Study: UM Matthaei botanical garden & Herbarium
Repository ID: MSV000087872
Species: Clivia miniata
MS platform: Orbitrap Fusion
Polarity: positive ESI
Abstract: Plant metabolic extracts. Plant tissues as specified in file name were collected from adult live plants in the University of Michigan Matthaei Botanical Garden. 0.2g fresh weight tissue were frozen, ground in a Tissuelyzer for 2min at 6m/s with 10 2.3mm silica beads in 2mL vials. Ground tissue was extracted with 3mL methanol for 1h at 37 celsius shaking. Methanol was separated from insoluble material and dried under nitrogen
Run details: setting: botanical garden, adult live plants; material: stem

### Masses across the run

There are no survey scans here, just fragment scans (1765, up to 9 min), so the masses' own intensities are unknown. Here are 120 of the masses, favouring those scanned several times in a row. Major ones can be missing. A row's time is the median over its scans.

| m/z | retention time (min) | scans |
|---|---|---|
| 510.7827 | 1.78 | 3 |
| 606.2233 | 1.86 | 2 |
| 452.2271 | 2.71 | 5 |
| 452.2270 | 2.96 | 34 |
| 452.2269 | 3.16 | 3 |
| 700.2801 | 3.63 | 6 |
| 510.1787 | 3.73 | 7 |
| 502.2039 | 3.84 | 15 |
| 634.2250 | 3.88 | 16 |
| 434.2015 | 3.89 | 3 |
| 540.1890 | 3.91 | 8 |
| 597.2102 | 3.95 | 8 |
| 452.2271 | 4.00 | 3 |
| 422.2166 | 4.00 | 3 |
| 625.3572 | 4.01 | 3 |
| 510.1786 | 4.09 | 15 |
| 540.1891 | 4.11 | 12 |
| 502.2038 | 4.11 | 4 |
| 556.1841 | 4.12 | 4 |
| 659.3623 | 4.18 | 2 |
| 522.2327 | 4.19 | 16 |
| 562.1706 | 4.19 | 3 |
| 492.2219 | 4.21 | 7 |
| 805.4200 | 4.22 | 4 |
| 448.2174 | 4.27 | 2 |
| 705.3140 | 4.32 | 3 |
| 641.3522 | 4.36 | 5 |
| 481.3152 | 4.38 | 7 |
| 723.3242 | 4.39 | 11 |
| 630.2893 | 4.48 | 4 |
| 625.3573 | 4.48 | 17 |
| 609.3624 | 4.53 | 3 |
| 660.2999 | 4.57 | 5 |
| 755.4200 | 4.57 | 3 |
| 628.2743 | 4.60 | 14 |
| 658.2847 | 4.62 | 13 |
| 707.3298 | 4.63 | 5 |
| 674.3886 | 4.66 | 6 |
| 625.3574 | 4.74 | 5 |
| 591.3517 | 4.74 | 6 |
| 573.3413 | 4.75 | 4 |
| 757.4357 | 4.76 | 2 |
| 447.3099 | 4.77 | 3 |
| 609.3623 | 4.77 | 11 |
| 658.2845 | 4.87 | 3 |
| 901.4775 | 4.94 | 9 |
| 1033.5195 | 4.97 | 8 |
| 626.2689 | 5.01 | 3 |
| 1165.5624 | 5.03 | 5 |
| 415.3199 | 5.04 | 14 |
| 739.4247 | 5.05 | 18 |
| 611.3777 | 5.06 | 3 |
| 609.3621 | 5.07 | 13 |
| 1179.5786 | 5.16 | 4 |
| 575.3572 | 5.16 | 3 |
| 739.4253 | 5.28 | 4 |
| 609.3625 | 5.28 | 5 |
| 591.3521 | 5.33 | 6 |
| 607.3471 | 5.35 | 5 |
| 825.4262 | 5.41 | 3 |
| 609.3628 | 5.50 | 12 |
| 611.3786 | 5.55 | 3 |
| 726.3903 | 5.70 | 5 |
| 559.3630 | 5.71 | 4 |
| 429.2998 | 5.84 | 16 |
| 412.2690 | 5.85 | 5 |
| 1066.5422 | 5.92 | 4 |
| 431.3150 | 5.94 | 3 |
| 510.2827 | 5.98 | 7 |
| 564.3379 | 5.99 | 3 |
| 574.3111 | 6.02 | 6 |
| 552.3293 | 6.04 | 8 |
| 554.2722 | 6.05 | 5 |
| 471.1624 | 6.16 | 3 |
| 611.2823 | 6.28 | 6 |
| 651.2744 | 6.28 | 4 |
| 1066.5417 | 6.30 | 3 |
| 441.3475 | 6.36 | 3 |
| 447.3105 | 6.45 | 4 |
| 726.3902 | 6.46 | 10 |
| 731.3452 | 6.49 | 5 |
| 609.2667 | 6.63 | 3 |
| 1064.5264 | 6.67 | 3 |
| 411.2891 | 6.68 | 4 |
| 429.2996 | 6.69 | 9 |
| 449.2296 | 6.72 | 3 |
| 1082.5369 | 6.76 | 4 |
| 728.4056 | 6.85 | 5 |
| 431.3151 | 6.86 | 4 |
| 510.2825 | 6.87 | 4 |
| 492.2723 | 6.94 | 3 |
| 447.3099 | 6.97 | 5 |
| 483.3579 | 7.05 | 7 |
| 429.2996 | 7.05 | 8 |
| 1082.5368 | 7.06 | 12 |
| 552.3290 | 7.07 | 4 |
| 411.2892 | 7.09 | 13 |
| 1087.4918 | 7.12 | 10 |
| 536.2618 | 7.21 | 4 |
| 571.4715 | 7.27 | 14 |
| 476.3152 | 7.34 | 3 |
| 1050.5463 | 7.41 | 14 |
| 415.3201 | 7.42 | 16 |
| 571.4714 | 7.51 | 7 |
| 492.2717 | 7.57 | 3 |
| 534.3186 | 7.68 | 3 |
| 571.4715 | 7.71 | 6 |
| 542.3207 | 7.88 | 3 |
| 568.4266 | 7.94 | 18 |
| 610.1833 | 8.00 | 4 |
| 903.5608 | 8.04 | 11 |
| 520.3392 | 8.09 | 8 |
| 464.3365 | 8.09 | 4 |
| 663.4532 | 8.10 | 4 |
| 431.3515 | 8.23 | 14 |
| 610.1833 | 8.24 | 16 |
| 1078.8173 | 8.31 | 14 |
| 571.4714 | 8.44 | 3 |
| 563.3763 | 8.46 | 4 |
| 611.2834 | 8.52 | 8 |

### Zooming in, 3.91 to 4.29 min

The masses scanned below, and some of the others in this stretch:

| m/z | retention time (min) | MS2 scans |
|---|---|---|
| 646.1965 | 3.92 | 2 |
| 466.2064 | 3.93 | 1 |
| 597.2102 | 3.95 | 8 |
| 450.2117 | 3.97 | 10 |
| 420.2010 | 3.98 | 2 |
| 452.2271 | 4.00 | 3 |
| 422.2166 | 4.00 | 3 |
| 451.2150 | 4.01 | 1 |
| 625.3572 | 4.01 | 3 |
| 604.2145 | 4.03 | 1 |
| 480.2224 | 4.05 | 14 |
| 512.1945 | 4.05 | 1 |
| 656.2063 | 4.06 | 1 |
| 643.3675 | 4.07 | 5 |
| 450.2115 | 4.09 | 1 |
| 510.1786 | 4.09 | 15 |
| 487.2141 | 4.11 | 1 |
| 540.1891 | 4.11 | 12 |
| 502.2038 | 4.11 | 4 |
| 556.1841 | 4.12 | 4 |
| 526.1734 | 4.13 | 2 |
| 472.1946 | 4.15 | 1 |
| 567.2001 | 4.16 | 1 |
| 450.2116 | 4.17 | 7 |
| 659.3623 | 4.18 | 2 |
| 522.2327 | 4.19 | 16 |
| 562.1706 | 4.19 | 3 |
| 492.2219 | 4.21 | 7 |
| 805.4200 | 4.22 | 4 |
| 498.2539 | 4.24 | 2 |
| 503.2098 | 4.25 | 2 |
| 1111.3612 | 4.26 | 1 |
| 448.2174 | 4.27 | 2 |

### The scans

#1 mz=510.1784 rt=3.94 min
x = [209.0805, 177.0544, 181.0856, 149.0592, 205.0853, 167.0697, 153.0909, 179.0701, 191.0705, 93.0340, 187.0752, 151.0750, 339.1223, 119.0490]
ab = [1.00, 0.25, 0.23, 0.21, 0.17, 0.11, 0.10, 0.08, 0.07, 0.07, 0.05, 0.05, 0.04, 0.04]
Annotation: Ion formula probably C24H32NO9S+.
Peak assignments:
93.0340: C6H5O+
149.0592: C9H9O2+
151.0750: C9H11O2+
153.0909: C9H13O2+
167.0697: C9H11O3+
177.0544: C10H9O3+
179.0701: C10H11O3+
181.0856: C10H13O3+
187.0752: C12H11O2+
191.0705: C11H11O3+
205.0853: C12H13O3+
209.0805: C11H13O4+

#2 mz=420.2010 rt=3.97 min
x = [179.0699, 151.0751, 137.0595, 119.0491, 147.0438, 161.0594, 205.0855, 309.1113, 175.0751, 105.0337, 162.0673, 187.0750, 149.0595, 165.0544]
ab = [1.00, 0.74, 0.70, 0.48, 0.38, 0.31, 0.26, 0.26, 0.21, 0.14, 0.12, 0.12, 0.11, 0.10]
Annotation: Ion formula probably C22H30NO7+.
Peak assignments:
105.0337: C7H5O+
119.0491: C8H7O+
137.0595: C8H9O2+
147.0438: C9H7O2+
149.0595: C9H9O2+
151.0751: C9H11O2+
161.0594: C10H9O2+
162.0673: C10H10O2+•
165.0544: C9H9O3+
175.0751: C11H11O2+
179.0699: C10H11O3+
187.0750: C12H11O2+
205.0855: C12H13O3+
309.1113: C19H17O4+

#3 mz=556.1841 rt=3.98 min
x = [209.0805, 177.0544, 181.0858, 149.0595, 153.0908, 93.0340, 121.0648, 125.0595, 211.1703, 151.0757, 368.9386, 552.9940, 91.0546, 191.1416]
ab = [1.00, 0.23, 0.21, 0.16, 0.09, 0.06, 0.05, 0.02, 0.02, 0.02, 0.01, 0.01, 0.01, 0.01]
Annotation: Ion formula probably C25H34NO11S+.
Peak assignments:
93.0340: C6H5O+
121.0648: C8H9O+
149.0595: C9H9O2+
153.0908: C9H13O2+
177.0544: C10H9O3+
181.0858: C10H13O3+
209.0805: C11H13O4+

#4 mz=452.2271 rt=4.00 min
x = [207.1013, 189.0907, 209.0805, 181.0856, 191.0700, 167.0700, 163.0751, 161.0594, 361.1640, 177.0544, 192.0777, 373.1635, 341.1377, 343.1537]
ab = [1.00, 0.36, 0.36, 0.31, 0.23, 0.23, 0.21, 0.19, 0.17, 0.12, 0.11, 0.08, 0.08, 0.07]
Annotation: C23H34NO8+; most likely C23H30O8 as [M+NH4]+. No structure assigned.
Peak assignments:
161.0594: C10H9O2+
163.0751: C10H11O2+
167.0700: C9H11O3+
177.0544: C10H9O3+
181.0856: C10H13O3+
189.0907: C12H13O2+
191.0700: C11H11O3+
192.0777: C11H12O3+•
207.1013: C12H15O3+
209.0805: C11H13O4+
341.1377: C20H21O5+
343.1537: C20H23O5+
361.1640: C20H25O6+ (C3H9NO2 lost)
373.1635: C21H25O6+

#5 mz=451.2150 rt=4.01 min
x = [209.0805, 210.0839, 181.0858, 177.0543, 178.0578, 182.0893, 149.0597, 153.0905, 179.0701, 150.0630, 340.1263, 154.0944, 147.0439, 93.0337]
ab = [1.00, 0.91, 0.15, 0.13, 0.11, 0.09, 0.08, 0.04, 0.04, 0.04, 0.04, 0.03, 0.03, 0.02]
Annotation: C23H32NO8+; most likely C23H28O8 as [M+NH4]+. No structure assigned. What was isolated is the M+1 isotope of that ion.

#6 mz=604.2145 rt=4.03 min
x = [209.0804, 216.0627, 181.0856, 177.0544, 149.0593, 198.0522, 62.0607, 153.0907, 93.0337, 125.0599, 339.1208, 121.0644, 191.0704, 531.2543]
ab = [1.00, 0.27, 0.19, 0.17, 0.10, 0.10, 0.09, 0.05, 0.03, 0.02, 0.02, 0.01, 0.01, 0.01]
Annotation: Ion formula probably C29H38N3O7S2+.
Candidates for C29H37N3O7S2 [M+H]+, with the chance of each:
COCc1c(OC)cc(C(=O)N(CCCc2ccccc2)Cc2nc(C(=O)CS(=O)(=O)N(C)C)c(C)s2)cc1OC (35%)
not listed (65%)
Peak assignments:
62.0607: C2H8NO+
149.0593: C9H9O2+
153.0907: C9H13O2+
177.0544: C10H9O3+
181.0856: C10H13O3+
209.0804: C11H13O4+

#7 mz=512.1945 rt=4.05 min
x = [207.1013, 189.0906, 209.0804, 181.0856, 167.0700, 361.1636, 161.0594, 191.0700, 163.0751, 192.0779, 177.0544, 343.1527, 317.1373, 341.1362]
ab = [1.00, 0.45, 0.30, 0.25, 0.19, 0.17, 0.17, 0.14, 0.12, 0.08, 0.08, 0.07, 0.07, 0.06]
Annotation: Ion formula probably C24H34NO9S+.
Peak assignments:
161.0594: C10H9O2+
163.0751: C10H11O2+
167.0700: C9H11O3+
177.0544: C10H9O3+
181.0856: C10H13O3+
189.0906: C12H13O2+
191.0700: C11H11O3+
207.1013: C12H15O3+
209.0804: C11H13O4+
343.1527: C20H23O5+
361.1636: C20H25O6+

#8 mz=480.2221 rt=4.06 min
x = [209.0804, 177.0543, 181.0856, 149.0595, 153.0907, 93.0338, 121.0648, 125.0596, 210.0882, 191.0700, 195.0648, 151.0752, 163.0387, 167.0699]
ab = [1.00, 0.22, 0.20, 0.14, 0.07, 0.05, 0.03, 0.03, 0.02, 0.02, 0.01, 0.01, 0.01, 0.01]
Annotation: C24H34NO9+; most likely C24H30O9 as [M+NH4]+. No structure assigned.
Peak assignments:
93.0338: C6H5O+
149.0595: C9H9O2+
153.0907: C9H13O2+
177.0543: C10H9O3+
181.0856: C10H13O3+
209.0804: C11H13O4+

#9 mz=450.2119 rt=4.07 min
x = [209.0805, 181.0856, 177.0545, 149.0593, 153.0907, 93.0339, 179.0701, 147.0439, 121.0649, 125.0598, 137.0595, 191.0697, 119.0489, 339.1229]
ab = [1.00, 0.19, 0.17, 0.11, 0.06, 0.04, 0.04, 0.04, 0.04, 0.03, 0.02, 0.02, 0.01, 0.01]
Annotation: C23H32NO8+; most likely C23H28O8 as [M+NH4]+. No structure assigned.
Peak assignments:
93.0339: C6H5O+
149.0593: C9H9O2+
153.0907: C9H13O2+
177.0545: C10H9O3+
181.0856: C10H13O3+
209.0805: C11H13O4+

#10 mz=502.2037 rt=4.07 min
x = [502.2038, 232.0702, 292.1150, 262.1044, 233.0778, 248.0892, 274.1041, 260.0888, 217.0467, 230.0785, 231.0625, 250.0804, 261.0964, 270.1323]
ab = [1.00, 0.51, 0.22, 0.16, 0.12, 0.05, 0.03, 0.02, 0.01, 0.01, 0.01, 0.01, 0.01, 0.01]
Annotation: C24H33NNaO9+; most likely C24H33NO9 as [M+Na]+. No structure assigned.
Candidates for C24H33NO9 [M+Na]+, with the chance of each:
COc1cc(C(NCCO)C(CO)Oc2c(OC)cc(C=CCO)cc2OC)cc(OC)c1O (in silico) (20%)
not listed (80%)
Peak assignments:
232.0702: C11H13NaO4+•
233.0778: C11H14NaO4+
248.0892: C11H15NNaO4+
260.0888: C12H15NNaO4+
262.1044: C12H17NNaO4+
274.1041: C13H17NNaO4+
292.1150: C13H19NNaO5+
502.2038: C24H33NNaO9+ (precursor)

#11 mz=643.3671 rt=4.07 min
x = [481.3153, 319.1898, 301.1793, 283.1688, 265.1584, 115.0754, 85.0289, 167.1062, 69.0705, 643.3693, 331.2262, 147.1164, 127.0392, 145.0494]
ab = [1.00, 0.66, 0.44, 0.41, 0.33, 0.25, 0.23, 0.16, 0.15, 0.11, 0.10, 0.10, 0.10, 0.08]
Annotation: C33H55O12+; most likely C33H54O12 as [M+H]+. No structure assigned. Class: Steroids and steroid derivatives.
Peak assignments:
69.0705: C5H9+
85.0289: C4H5O2+
115.0754: C6H11O2+
127.0392: C6H7O3+
145.0494: C6H9O4+
147.1164: C11H15+
167.1062: C10H15O2+
265.1584: C19H21O+
283.1688: C19H23O2+
301.1793: C19H25O3+
319.1898: C19H27O4+
331.2262: C21H31O3+
481.3153: C27H45O7+
643.3693: C33H55O12+ (precursor)

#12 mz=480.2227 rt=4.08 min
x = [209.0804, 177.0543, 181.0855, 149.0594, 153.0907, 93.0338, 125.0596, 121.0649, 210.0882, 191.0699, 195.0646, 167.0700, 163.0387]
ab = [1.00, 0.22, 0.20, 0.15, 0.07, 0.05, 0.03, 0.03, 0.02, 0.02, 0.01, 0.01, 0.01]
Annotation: C24H34NO9+; most likely C24H30O9 as [M+NH4]+. No structure assigned.
Peak assignments:
93.0338: C6H5O+
149.0594: C9H9O2+
153.0907: C9H13O2+
177.0543: C10H9O3+
181.0855: C10H13O3+
209.0804: C11H13O4+

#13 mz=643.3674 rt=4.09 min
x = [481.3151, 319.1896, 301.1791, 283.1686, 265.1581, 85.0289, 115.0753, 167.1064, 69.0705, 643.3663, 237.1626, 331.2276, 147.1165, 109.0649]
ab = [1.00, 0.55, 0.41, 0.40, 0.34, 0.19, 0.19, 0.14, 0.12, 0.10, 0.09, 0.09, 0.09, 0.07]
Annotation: C33H55O12+; most likely C33H54O12 as [M+H]+. No structure assigned. Class: Steroids and steroid derivatives.
Peak assignments:
69.0705: C5H9+
85.0289: C4H5O2+
109.0649: C7H9O+
115.0753: C6H11O2+
147.1165: C11H15+
167.1064: C10H15O2+
265.1581: C19H21O+
283.1686: C19H23O2+
301.1791: C19H25O3+
319.1896: C19H27O4+
331.2276: C21H31O3+
481.3151: C27H45O7+
643.3663: C33H55O12+ (precursor)

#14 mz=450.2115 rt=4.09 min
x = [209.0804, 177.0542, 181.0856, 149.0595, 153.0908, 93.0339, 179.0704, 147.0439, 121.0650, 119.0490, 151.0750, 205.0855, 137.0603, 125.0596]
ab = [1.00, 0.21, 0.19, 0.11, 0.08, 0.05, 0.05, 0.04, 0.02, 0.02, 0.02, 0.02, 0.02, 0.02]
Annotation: C23H32NO8+; most likely C23H28O8 as [M+NH4]+. No structure assigned.
Peak assignments:
93.0339: C6H5O+
147.0439: C9H7O2+
149.0595: C9H9O2+
153.0908: C9H13O2+
177.0542: C10H9O3+
179.0704: C10H11O3+
181.0856: C10H13O3+
209.0804: C11H13O4+

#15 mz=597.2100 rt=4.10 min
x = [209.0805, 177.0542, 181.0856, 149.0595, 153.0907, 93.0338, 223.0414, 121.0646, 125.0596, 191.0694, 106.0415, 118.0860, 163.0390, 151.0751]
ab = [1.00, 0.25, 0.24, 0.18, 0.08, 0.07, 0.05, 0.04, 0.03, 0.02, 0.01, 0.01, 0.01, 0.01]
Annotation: Ion formula probably C30H38KO10+. This ion alone may not settle the call.
Peak assignments:
93.0338: C6H5O+
121.0646: C8H9O+
149.0595: C9H9O2+
153.0907: C9H13O2+
177.0542: C10H9O3+
181.0856: C10H13O3+
209.0805: C11H13O4+

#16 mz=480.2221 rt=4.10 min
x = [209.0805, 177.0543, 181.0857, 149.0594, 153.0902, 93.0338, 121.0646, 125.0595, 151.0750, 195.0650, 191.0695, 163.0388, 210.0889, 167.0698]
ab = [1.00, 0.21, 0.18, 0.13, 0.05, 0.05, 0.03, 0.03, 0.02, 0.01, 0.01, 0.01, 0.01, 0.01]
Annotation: C24H34NO9+; most likely C24H30O9 as [M+NH4]+. No structure assigned.
Peak assignments:
93.0338: C6H5O+
149.0594: C9H9O2+
153.0902: C9H13O2+
177.0543: C10H9O3+
181.0857: C10H13O3+
209.0805: C11H13O4+

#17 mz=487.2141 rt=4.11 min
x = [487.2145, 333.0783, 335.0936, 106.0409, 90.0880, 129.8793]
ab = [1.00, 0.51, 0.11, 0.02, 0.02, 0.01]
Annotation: Ion formula probably C21H36NaO11+.
Peak assignments:
333.0783: C11H18NaO10+
335.0936: C11H20NaO10+
487.2145: C21H36NaO11+ (precursor)

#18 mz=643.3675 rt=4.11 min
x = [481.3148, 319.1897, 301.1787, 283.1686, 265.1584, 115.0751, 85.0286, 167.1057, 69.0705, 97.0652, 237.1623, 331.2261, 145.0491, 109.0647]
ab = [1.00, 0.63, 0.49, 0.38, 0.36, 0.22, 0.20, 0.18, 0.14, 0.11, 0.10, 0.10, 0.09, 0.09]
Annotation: C33H55O12+; most likely C33H54O12 as [M+H]+. No structure assigned. Class: Steroids and steroid derivatives.
Peak assignments:
69.0705: C5H9+
85.0286: C4H5O2+
97.0652: C6H9O+
109.0647: C7H9O+
115.0751: C6H11O2+
145.0491: C6H9O4+
265.1584: C19H21O+
283.1686: C19H23O2+
301.1787: C19H25O3+
319.1897: C19H27O4+
331.2261: C21H31O3+
481.3148: C27H45O7+

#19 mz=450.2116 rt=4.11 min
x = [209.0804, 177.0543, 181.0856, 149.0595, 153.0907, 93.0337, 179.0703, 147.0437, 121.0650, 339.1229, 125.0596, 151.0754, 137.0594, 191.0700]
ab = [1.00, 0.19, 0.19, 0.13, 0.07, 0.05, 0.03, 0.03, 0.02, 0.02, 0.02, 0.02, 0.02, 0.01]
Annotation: C23H32NO8+; most likely C23H28O8 as [M+NH4]+. No structure assigned.
Peak assignments:
93.0337: C6H5O+
149.0595: C9H9O2+
153.0907: C9H13O2+
177.0543: C10H9O3+
181.0856: C10H13O3+
209.0804: C11H13O4+

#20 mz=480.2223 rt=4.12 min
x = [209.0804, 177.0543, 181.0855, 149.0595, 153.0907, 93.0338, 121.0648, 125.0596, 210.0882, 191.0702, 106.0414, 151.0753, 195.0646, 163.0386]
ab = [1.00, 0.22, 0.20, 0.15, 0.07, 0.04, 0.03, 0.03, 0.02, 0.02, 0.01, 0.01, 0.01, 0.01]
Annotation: C24H34NO9+; most likely C24H30O9 as [M+NH4]+. No structure assigned.
Peak assignments:
93.0338: C6H5O+
149.0595: C9H9O2+
153.0907: C9H13O2+
177.0543: C10H9O3+
181.0855: C10H13O3+
209.0804: C11H13O4+

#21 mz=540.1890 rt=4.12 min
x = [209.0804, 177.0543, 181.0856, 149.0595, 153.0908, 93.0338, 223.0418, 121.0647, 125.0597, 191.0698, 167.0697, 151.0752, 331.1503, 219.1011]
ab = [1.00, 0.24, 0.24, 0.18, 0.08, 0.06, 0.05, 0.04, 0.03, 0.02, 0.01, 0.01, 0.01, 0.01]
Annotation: Fragments with one fitting formula: 93.0338 C6H5O+. Ranked ion formulas (unconfirmed): C19H35NNaO15+ 0.24; C25H34NO10S+ 0.15; C28H30NO10+ 0.13. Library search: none.

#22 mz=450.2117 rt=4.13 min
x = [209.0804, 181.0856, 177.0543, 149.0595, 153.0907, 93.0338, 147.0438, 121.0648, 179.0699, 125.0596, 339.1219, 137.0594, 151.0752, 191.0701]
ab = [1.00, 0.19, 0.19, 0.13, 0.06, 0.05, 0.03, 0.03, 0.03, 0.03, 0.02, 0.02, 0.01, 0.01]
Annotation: C23H32NO8+; most likely C23H28O8 as [M+NH4]+. No structure assigned.
Peak assignments:
93.0338: C6H5O+
149.0595: C9H9O2+
153.0907: C9H13O2+
177.0543: C10H9O3+
181.0856: C10H13O3+
209.0804: C11H13O4+

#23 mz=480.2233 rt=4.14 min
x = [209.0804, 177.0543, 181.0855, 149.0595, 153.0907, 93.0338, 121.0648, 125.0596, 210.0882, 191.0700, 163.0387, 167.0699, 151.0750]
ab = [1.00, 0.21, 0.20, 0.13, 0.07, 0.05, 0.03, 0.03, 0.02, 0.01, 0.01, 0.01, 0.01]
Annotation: C24H34NO9+; most likely C24H30O9 as [M+NH4]+. No structure assigned.
Peak assignments:
93.0338: C6H5O+
149.0595: C9H9O2+
153.0907: C9H13O2+
177.0543: C10H9O3+
181.0855: C10H13O3+
209.0804: C11H13O4+

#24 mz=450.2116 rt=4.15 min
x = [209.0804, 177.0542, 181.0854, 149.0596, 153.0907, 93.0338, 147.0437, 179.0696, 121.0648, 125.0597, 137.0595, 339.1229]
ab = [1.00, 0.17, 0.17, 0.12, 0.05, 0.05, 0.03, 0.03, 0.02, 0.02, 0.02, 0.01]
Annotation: C23H32NO8+; most likely C23H28O8 as [M+NH4]+. No structure assigned.
Peak assignments:
93.0338: C6H5O+
149.0596: C9H9O2+
153.0907: C9H13O2+
177.0542: C10H9O3+
181.0854: C10H13O3+
209.0804: C11H13O4+

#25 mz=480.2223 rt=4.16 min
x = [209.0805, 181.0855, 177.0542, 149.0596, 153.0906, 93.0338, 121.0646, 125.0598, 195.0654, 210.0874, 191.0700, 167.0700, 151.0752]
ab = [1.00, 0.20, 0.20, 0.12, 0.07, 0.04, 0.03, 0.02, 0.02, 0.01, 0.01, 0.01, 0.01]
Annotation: C24H34NO9+; most likely C24H30O9 as [M+NH4]+. No structure assigned.
Peak assignments:
93.0338: C6H5O+
149.0596: C9H9O2+
153.0906: C9H13O2+
177.0542: C10H9O3+
181.0855: C10H13O3+
209.0805: C11H13O4+

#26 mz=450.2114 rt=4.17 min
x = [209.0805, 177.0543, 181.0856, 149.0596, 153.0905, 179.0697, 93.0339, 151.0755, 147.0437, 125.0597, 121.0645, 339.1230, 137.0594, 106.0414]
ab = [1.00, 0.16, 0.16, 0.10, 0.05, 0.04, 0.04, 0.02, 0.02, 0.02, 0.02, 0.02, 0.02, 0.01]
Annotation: C23H32NO8+; most likely C23H28O8 as [M+NH4]+. No structure assigned.
Peak assignments:
149.0596: C9H9O2+
153.0905: C9H13O2+
177.0543: C10H9O3+
181.0856: C10H13O3+
209.0805: C11H13O4+

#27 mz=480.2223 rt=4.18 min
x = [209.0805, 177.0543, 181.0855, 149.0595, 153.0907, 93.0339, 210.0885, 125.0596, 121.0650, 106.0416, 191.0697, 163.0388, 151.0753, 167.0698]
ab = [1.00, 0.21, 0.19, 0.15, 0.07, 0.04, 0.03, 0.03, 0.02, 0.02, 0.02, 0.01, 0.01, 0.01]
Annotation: C24H34NO9+; most likely C24H30O9 as [M+NH4]+. No structure assigned.
Peak assignments:
93.0339: C6H5O+
149.0595: C9H9O2+
153.0907: C9H13O2+
177.0543: C10H9O3+
181.0855: C10H13O3+
209.0805: C11H13O4+

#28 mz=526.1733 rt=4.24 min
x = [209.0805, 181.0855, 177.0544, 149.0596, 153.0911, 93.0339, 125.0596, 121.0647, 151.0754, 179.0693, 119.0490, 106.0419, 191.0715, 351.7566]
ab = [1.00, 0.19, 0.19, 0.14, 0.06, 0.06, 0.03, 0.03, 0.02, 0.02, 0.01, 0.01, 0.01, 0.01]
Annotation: Fragments with one fitting formula: 93.0339 C6H5O+. Ranked ion formulas (unconfirmed): C27H28NO10+ 0.13. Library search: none.

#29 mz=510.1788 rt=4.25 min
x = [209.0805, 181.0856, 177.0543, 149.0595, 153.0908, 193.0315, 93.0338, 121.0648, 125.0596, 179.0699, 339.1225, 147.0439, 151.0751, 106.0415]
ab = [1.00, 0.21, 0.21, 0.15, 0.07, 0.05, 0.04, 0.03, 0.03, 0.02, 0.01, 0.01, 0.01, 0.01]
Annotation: Ion formula probably C24H32NO9S+. A better scan would help confirm this.
Peak assignments:
93.0338: C6H5O+
149.0595: C9H9O2+
153.0908: C9H13O2+
177.0543: C10H9O3+
181.0856: C10H13O3+
193.0315: C10H9O2S+
209.0805: C11H13O4+

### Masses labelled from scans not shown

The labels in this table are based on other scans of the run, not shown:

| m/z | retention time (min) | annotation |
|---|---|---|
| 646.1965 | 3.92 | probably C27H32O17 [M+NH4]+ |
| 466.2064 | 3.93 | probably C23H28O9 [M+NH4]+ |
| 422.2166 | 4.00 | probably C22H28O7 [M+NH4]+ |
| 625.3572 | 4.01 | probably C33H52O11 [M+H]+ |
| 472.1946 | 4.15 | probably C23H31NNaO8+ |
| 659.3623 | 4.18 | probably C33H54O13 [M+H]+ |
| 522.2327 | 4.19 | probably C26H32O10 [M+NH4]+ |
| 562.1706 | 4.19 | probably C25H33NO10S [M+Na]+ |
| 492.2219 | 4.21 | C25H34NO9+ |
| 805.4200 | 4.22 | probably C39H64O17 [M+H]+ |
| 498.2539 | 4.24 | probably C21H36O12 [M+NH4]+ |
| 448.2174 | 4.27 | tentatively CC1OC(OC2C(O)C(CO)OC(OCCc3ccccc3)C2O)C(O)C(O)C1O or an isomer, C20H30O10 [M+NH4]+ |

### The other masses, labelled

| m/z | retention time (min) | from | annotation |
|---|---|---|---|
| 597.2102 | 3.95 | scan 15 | tentatively C30H38KO10+ |
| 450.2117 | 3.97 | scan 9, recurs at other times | probably C23H28O8 [M+NH4]+ (perhaps background, or a peak's tail) |
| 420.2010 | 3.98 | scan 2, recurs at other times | tentatively C22H30NO7+ (perhaps background, or a peak's tail) |
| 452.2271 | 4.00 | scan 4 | probably C23H30O8 [M+NH4]+ |
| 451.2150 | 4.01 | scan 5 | perhaps an isotope peak of C23H32NO8+ |
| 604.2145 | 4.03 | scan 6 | tentatively C29H38N3O7S2+ |
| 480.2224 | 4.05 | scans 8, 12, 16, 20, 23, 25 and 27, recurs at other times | probably C24H30O9 [M+NH4]+ (perhaps background, or a peak's tail) |
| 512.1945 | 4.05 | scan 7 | tentatively C24H34NO9S+ |
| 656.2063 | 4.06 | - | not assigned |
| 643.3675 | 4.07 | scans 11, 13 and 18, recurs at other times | probably C33H54O12 [M+H]+ (perhaps background, or a peak's tail) |
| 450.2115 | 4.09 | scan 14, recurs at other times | probably C23H28O8 [M+NH4]+ (perhaps background, or a peak's tail) |
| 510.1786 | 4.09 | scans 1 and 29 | tentatively C24H32NO9S+ |
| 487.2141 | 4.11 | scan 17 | tentatively C21H36NaO11+ |
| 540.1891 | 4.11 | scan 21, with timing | probably [M+H]+ of the molecule that gives 562.1706 (C25H33NO10S) |
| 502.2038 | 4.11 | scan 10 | probably C24H33NO9 [M+Na]+ |
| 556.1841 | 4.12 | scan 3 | tentatively C25H34NO11S+ |
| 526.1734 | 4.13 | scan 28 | not assigned |
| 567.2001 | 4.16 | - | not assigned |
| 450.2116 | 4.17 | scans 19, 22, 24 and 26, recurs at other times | probably C23H28O8 [M+NH4]+ (perhaps background, or a peak's tail) |
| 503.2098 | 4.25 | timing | probably [M+Na]+ of the molecule that gives 498.2539 (C21H36O12) |
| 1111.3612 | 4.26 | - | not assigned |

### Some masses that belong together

- At 4.19 min, 2 masses probably come from one molecule, C25H33NO10S: 562.1706 [M+Na]+ and 540.1891 [M+H]+.
- At 4.24 min, 2 masses probably come from one molecule, C21H36O12: 498.2539 [M+NH4]+ and 503.2098 [M+Na]+.